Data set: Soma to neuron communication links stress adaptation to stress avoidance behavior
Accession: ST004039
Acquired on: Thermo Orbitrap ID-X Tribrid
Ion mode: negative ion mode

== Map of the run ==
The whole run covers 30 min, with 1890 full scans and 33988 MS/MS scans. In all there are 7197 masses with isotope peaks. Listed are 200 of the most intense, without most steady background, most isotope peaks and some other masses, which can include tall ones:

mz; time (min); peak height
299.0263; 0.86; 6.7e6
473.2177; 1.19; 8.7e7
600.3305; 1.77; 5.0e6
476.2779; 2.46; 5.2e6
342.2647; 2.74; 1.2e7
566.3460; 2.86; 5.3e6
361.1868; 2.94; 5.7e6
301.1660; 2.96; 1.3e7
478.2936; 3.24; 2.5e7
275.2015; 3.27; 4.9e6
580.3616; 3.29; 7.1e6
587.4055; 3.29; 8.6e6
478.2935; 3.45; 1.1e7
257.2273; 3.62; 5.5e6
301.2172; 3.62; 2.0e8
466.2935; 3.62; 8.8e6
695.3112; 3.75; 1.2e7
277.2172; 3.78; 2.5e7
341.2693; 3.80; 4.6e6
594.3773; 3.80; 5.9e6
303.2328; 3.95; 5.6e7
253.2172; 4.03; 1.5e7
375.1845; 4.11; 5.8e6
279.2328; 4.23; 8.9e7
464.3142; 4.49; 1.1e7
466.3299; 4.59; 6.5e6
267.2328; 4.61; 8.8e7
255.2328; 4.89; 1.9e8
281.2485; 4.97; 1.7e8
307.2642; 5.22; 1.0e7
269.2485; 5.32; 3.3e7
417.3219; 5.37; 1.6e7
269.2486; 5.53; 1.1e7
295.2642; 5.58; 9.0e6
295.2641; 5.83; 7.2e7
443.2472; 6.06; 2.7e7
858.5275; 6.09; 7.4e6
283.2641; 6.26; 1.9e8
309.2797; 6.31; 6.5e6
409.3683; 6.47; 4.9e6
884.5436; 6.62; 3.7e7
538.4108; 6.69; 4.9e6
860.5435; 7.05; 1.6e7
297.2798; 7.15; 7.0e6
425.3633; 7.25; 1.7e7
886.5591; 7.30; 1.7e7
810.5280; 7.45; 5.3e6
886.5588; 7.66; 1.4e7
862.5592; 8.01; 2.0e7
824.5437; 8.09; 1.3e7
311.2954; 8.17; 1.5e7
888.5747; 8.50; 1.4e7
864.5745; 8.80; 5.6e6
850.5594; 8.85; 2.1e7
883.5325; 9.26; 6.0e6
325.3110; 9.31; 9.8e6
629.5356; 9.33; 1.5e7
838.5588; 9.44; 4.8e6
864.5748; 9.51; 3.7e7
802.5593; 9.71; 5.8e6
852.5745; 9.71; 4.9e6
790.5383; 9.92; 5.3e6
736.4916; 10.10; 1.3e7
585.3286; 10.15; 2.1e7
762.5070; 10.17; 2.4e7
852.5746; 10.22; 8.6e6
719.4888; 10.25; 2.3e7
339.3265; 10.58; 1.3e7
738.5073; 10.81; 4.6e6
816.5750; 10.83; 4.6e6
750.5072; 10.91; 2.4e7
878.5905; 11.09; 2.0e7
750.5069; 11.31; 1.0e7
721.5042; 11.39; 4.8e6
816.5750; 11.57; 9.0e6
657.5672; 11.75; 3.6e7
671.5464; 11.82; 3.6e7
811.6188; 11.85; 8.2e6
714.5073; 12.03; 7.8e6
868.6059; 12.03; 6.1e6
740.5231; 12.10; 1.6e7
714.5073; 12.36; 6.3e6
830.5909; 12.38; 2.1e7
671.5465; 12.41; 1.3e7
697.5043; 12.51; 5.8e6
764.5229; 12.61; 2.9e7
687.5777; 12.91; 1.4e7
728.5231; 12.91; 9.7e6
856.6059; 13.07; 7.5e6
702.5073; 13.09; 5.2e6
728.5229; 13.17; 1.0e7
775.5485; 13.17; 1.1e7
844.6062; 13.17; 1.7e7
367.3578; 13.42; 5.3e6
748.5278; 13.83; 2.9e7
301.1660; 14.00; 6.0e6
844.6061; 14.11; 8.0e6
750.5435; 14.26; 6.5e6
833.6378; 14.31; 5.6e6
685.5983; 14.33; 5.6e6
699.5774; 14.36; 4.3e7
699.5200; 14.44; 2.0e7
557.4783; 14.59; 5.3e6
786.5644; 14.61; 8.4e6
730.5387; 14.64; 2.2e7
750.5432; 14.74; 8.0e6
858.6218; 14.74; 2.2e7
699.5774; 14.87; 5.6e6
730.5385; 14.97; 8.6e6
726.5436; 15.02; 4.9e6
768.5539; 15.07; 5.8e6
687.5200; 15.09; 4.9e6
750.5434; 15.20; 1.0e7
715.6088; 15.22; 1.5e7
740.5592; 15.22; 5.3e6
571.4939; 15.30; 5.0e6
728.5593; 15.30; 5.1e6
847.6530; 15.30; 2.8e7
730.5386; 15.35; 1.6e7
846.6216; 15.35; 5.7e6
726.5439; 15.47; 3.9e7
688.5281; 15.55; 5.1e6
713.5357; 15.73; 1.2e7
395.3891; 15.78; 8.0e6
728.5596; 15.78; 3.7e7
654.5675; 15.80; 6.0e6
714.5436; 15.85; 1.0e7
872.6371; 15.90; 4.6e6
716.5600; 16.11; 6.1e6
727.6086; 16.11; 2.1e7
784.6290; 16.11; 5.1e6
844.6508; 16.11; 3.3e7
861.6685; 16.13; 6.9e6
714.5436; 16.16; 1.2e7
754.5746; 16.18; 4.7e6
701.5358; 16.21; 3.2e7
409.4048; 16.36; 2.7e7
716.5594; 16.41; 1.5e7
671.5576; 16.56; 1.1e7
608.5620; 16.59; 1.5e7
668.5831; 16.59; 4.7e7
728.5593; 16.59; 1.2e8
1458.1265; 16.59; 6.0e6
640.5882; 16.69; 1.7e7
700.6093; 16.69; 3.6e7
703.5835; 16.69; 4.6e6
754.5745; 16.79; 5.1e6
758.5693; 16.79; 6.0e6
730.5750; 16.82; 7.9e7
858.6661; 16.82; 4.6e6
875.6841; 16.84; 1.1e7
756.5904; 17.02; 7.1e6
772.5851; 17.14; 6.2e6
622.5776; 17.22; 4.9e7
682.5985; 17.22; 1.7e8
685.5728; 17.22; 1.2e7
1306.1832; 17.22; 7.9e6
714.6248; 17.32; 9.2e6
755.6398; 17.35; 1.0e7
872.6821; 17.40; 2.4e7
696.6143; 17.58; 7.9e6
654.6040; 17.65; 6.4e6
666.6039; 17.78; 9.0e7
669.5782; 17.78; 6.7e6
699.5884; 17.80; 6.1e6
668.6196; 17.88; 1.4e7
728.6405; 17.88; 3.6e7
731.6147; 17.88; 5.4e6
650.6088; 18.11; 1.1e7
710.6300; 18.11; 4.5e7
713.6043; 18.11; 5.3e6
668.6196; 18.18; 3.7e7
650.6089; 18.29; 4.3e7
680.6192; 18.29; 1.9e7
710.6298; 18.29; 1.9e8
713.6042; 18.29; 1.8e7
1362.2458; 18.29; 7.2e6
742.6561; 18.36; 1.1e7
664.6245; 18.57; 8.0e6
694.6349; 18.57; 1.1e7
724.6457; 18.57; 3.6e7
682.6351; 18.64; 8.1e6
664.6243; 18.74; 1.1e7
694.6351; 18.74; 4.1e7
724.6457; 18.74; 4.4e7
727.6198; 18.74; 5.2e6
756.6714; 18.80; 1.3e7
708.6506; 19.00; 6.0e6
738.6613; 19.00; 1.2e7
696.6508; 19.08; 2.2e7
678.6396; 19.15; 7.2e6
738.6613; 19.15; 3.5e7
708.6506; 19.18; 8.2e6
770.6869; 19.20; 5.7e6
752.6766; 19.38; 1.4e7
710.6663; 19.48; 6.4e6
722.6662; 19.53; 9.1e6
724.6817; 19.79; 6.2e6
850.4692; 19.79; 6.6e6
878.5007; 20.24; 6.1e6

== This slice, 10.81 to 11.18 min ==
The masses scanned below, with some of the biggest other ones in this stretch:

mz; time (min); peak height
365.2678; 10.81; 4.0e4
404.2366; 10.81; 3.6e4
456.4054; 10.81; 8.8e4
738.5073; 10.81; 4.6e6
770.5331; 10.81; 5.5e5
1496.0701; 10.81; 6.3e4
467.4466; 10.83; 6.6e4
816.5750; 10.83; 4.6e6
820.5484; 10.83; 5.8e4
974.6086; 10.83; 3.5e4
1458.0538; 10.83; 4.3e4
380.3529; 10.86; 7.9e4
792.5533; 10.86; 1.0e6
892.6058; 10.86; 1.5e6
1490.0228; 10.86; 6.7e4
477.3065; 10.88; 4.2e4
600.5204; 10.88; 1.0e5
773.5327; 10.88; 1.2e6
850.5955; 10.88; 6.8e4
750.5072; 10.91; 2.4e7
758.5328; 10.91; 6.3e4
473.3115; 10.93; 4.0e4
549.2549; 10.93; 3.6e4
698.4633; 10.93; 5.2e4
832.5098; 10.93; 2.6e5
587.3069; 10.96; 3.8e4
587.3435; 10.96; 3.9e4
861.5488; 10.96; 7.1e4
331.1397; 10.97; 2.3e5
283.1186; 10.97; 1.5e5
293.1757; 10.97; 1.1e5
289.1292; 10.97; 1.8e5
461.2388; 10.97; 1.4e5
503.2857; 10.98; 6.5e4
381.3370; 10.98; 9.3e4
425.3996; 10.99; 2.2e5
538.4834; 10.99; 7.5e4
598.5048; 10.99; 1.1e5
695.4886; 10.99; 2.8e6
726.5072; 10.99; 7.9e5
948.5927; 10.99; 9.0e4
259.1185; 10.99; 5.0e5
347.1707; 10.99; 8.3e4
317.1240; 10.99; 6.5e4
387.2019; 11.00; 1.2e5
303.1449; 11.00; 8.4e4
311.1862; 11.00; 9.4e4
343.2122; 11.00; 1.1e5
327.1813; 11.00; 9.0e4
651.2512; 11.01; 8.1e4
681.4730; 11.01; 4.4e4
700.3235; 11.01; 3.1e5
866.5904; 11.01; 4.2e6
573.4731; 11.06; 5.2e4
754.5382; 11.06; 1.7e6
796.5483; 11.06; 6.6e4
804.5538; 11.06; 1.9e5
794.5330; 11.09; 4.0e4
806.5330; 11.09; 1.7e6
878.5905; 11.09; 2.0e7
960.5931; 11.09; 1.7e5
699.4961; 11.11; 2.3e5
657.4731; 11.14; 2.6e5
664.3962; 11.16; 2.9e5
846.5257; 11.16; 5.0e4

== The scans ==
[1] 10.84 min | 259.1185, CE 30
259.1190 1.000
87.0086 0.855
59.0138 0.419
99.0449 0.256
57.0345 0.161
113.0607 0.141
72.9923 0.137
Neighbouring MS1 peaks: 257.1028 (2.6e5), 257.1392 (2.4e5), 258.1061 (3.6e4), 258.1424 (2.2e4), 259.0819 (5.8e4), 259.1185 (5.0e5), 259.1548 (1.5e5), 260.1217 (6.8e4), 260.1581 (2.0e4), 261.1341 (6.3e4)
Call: The ion is C12H19O6-. (p = 1.00).
Assigned peaks:
57.0345: C3H5O-
59.0138: C2H3O2-
72.9923: C2HO3-
87.0086: C3H3O3-
99.0449: C5H7O2-
113.0607: C6H9O2-
259.1190: C12H19O6- precursor

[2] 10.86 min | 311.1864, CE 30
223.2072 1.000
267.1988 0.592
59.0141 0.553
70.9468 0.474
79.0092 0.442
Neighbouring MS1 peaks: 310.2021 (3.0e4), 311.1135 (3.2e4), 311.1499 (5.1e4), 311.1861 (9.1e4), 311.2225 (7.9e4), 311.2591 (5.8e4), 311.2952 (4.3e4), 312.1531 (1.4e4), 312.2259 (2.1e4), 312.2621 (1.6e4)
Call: Ion formula probably C17H27O5-. (p = 0.64) The spectrum may be mixed.
Possible structures for C17H28O5 [M-H]- (probability):
18% COC(C)(C)CCCC(C)CC=C(C(=O)O)C(C)=CC(=O)O
82% other
Assigned peaks:
59.0141: C2H3O2-
223.2072: C15H27O- loss of C2O4

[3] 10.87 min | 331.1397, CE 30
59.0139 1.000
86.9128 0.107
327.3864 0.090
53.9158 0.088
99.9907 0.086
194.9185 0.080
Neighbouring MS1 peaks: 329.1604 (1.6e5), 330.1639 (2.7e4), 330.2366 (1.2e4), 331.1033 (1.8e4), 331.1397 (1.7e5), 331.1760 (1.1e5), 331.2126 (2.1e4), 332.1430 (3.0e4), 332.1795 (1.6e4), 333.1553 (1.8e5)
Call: The ion is C15H23O8-. A better scan would help confirm this. (p = 0.97).
Assigned peaks:
59.0139: C2H3O2-

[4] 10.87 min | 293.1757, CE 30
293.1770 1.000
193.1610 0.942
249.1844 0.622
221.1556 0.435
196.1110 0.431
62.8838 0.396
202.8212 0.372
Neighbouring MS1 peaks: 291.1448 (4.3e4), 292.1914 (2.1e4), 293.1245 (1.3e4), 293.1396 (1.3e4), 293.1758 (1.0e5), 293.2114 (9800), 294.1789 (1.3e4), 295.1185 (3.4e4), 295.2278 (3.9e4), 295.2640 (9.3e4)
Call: Ion formula probably C17H25O4-.

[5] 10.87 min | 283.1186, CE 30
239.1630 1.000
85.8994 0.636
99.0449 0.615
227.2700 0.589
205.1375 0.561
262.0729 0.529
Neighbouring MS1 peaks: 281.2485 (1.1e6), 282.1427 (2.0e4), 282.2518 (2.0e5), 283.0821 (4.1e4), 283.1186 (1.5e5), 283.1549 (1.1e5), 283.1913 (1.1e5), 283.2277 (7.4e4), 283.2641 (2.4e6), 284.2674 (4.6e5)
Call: The ion is C14H19O6-. A better scan would help confirm this. The spectrum may be mixed.

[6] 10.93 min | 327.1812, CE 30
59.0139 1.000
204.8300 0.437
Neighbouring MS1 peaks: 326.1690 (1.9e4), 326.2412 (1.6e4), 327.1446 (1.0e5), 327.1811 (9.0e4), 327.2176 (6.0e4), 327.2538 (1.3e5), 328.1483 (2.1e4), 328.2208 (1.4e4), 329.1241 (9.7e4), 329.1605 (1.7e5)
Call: The ion is C17H27O6-. A better scan would help confirm this. (p = 0.93) The spectrum may be mixed.
Assigned peaks:
59.0139: C2H3O2-

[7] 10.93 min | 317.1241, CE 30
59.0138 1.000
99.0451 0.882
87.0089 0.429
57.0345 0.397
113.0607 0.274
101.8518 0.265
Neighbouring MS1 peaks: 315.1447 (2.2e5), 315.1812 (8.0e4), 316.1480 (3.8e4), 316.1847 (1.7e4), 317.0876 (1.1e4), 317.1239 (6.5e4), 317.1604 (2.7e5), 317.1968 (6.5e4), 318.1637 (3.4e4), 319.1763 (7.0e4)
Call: Ion formula probably C14H21O8-. (p = 0.57) The spectrum may be mixed.
Assigned peaks:
57.0345: C3H5O-
59.0138: C2H3O2-
87.0089: C3H3O3-
99.0451: C5H7O2-
113.0607: C6H9O2-

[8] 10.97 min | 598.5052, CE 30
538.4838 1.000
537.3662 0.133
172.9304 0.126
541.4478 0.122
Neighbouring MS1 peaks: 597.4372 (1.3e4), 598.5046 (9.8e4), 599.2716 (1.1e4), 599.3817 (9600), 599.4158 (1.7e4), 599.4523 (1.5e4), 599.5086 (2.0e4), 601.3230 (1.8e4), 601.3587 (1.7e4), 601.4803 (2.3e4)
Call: Ion formula probably C35H68NO6-. (p = 0.72).
Assigned peaks:
538.4838: C33H64NO4- loss of C2H4O2
541.4478: C32H61O6- loss of C3H7N

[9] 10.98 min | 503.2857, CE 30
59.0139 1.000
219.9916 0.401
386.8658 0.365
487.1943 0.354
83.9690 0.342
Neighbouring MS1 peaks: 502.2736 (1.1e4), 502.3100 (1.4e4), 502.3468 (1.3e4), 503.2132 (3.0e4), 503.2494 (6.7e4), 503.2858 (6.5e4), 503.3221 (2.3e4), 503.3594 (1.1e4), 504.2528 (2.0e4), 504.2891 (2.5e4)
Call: Ion formula probably C25H43O10-. Another ion of the same compound would help confirm this. Much of the strong signal is not assigned to this ion. The spectrum may be mixed.

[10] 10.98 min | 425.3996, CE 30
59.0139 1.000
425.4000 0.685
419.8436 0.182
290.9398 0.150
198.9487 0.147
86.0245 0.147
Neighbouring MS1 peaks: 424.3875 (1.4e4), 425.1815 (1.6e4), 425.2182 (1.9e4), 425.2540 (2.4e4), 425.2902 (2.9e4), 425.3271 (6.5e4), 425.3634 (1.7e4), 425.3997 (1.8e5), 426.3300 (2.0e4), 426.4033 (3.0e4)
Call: Ion formula probably C27H53O3-. (p = 0.85).
Assigned peaks:
59.0139: C2H3O2-
425.4000: C27H53O3- precursor

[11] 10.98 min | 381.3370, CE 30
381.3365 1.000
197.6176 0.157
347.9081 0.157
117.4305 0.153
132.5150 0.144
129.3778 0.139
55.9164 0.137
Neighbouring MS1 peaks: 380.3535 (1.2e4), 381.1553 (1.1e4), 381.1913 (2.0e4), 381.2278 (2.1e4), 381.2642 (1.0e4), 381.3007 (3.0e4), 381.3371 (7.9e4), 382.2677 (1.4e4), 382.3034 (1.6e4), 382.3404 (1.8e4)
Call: Ion formula probably C24H45O3-. A better scan would help confirm this. The spectrum may be mixed.

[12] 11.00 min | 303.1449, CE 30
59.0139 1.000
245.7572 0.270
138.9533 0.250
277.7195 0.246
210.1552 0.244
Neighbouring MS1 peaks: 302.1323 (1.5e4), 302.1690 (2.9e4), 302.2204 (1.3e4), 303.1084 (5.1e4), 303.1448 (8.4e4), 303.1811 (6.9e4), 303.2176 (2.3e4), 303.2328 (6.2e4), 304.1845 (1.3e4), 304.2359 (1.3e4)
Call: The ion is C14H23O7-. A better scan would help confirm this. The spectrum may be mixed.

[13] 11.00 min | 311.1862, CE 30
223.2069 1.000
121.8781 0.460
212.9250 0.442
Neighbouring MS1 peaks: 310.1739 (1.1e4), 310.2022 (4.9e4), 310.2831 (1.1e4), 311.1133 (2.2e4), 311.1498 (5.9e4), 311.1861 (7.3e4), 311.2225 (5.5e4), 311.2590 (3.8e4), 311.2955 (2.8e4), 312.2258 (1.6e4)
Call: Ion formula probably C17H27O5-. (p = 0.74) The spectrum may be mixed.
Assigned peaks:
223.2069: C15H27O- loss of C2O4

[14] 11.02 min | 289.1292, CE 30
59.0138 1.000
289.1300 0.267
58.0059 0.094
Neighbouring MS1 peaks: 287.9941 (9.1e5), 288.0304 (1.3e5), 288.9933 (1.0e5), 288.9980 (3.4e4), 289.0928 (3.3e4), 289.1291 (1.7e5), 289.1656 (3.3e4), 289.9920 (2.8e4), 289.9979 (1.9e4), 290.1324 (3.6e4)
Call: The ion is C13H21O7-. (p = 0.96).
Assigned peaks:
59.0138: C2H3O2-
289.1300: C13H21O7- precursor

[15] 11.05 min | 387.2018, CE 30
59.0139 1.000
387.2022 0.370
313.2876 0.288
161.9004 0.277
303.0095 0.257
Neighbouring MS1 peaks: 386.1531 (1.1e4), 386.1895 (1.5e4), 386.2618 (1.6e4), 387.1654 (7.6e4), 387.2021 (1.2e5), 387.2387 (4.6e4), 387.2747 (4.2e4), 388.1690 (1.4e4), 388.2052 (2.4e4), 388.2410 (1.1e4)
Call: Ion formula probably C19H31O8-. (p = 0.85) The spectrum may be mixed.
Assigned peaks:
59.0139: C2H3O2-
387.2022: C19H31O8- precursor

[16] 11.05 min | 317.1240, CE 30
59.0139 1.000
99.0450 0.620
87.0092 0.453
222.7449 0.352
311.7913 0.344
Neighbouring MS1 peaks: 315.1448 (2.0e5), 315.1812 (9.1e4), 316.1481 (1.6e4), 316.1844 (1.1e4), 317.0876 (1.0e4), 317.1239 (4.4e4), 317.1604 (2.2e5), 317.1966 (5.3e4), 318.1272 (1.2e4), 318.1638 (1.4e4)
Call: Ion formula probably C14H21O8-. (p = 0.89) The spectrum may be mixed.
Assigned peaks:
59.0139: C2H3O2-
87.0092: C3H3O3-
99.0450: C5H7O2-

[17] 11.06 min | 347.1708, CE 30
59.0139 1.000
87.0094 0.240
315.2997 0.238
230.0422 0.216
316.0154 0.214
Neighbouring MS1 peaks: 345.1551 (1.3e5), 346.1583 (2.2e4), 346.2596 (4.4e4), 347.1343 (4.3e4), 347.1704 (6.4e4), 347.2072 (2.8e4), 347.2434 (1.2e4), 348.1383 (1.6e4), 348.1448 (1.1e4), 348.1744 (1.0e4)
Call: The ion is C16H27O8-. (p = 0.97).
Assigned peaks:
59.0139: C2H3O2-
87.0094: C3H3O3-
230.0422: C9H10O7-•

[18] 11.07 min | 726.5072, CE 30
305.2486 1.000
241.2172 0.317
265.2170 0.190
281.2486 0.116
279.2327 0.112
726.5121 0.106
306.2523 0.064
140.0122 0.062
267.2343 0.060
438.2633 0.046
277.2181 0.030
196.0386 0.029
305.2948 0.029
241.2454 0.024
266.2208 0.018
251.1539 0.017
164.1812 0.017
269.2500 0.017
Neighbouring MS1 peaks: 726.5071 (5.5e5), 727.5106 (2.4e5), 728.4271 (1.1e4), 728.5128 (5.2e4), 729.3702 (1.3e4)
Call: PE 35:3, C40H74NO8P, [M-H]-; phosphatidylethanolamine by its class-specific fragments.
Assigned peaks:
140.0122: C2H7NO4P-
241.2172: C15H29O2-
265.2170: C17H29O2-
279.2327: C18H31O2-
281.2486: C18H33O2-
305.2486: C20H33O2-
438.2633: C20H41NO7P-
726.5121: C40H73NO8P- precursor

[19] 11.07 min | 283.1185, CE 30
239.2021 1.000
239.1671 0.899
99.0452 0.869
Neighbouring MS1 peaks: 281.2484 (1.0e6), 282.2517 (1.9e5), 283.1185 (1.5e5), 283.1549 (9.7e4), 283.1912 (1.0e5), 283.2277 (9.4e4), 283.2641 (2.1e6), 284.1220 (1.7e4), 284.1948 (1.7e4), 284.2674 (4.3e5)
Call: Ion formula probably C14H19O6-. A better scan would help confirm this. The spectrum may be mixed.

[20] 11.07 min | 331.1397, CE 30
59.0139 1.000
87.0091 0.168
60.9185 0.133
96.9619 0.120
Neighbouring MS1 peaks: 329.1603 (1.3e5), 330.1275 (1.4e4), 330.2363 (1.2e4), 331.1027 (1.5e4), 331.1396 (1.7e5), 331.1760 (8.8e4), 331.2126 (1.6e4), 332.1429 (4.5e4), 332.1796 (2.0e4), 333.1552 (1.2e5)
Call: The ion is C15H23O8-. (p = 0.95).
Assigned peaks:
59.0139: C2H3O2-
87.0091: C3H3O3-

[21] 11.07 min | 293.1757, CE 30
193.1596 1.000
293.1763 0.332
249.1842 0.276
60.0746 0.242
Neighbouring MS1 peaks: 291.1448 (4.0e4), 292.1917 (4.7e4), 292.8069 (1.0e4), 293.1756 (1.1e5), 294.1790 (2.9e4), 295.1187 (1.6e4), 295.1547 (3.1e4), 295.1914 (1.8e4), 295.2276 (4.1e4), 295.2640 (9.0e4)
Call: Ion C17H25O4-, likely [M-H]- of C17H26O4; structure open. (p = 0.77).
Assigned peaks:
193.1596: C13H21O-
293.1763: C17H25O4- precursor

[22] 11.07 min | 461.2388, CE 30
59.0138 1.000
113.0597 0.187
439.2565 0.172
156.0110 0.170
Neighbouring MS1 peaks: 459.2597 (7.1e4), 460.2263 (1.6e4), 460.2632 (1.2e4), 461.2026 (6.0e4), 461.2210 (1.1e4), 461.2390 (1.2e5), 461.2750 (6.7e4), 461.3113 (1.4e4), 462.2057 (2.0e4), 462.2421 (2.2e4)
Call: Ion formula probably C22H37O10-. A better scan would help confirm this. (p = 0.88) The spectrum may be mixed.
Assigned peaks:
59.0138: C2H3O2-

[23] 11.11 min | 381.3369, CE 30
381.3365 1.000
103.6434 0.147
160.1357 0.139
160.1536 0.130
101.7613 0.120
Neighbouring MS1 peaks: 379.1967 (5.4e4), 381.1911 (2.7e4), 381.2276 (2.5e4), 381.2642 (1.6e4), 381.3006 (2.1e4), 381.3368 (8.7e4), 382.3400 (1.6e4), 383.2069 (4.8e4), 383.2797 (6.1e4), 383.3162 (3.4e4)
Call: Ion formula probably C24H45O3-. A better scan would help confirm this. The spectrum may be mixed.

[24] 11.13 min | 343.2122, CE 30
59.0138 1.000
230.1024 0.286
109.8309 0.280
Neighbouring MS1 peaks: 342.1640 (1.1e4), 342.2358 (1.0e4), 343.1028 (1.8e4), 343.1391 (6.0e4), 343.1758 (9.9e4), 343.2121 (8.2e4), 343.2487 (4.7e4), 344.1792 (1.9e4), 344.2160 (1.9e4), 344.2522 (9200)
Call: The ion is C18H31O6-. A better scan would help confirm this. (p = 0.98) The spectrum may be mixed.
Assigned peaks:
59.0138: C2H3O2-

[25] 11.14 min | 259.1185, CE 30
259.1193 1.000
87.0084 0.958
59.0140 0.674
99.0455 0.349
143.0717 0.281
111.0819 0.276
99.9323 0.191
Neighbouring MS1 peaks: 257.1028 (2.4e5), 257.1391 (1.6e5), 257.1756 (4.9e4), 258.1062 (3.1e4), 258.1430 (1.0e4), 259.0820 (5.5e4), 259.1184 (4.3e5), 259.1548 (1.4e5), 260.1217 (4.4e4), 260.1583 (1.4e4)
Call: The ion is C12H19O6-. (p = 1.00).
Assigned peaks:
59.0140: C2H3O2-
87.0084: C3H3O3-
99.0455: C5H7O2-
111.0819: C7H11O-
143.0717: C7H11O3-
259.1193: C12H19O6- precursor

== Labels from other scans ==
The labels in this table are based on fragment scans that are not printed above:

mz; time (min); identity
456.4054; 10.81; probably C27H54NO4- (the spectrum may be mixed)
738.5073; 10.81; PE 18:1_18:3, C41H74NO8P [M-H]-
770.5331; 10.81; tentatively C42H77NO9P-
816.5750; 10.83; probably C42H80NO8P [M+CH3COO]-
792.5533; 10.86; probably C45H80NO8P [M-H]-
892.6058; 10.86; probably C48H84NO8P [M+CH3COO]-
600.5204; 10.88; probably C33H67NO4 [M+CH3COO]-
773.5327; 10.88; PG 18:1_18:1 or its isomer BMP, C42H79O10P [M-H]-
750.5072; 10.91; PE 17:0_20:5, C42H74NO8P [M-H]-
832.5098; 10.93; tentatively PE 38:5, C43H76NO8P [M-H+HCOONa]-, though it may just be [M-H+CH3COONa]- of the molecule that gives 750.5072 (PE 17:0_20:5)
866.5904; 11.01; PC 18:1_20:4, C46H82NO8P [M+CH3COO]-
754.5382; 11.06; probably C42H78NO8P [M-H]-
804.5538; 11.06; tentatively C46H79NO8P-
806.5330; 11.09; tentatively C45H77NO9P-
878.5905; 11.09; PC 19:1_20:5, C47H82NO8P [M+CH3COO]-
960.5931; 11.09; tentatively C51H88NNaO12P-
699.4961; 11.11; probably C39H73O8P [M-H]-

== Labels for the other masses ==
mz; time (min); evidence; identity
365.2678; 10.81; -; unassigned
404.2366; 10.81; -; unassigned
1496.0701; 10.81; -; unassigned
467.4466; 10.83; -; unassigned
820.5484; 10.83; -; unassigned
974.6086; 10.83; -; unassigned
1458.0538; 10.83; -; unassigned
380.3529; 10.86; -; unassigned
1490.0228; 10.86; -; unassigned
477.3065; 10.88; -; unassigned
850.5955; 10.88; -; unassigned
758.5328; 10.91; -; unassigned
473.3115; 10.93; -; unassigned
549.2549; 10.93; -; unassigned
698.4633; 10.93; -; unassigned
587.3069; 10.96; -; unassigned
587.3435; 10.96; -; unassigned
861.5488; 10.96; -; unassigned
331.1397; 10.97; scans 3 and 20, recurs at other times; probably C15H23O8- (perhaps background, or a peak's tail)
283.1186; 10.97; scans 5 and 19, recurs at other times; probably C14H19O6- (the spectrum may be mixed) (perhaps background, or a peak's tail)
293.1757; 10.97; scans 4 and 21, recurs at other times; probably C17H26O4 [M-H]- (perhaps background, or a peak's tail)
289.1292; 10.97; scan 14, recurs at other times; C13H21O7- (perhaps background, or a peak's tail)
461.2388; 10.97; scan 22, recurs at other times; tentatively C22H37O10- (the spectrum may be mixed) (perhaps background, or a peak's tail)
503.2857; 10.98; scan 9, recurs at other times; tentatively C25H43O10- (the spectrum may be mixed) (perhaps background, or a peak's tail)
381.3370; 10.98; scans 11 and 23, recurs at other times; tentatively C24H45O3- (the spectrum may be mixed) (perhaps background, or a peak's tail)
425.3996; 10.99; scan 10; tentatively C27H53O3-
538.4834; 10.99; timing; probably an in-source fragment of the molecule that gives 598.5048 (tentatively C35H68NO6-)
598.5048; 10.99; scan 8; tentatively C35H68NO6-
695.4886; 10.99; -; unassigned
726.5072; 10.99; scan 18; PE 35:3, C40H74NO8P [M-H]-
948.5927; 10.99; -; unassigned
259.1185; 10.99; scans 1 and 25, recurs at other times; C12H19O6- (perhaps background, or a peak's tail)
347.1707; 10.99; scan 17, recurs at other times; C16H27O8- (perhaps background, or a peak's tail)
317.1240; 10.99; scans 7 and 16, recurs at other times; tentatively C14H21O8- (the spectrum may be mixed) (perhaps background, or a peak's tail)
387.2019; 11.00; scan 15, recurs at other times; tentatively C19H31O8- (the spectrum may be mixed) (perhaps background, or a peak's tail)
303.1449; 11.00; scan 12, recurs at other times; probably C14H23O7- (the spectrum may be mixed) (perhaps background, or a peak's tail)
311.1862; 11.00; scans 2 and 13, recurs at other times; tentatively C17H27O5- (the spectrum may be mixed) (perhaps background, or a peak's tail)
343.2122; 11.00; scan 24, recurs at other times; probably C18H31O6- (the spectrum may be mixed) (perhaps background, or a peak's tail)
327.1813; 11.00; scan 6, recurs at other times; probably C17H27O6- (the spectrum may be mixed) (perhaps background, or a peak's tail)
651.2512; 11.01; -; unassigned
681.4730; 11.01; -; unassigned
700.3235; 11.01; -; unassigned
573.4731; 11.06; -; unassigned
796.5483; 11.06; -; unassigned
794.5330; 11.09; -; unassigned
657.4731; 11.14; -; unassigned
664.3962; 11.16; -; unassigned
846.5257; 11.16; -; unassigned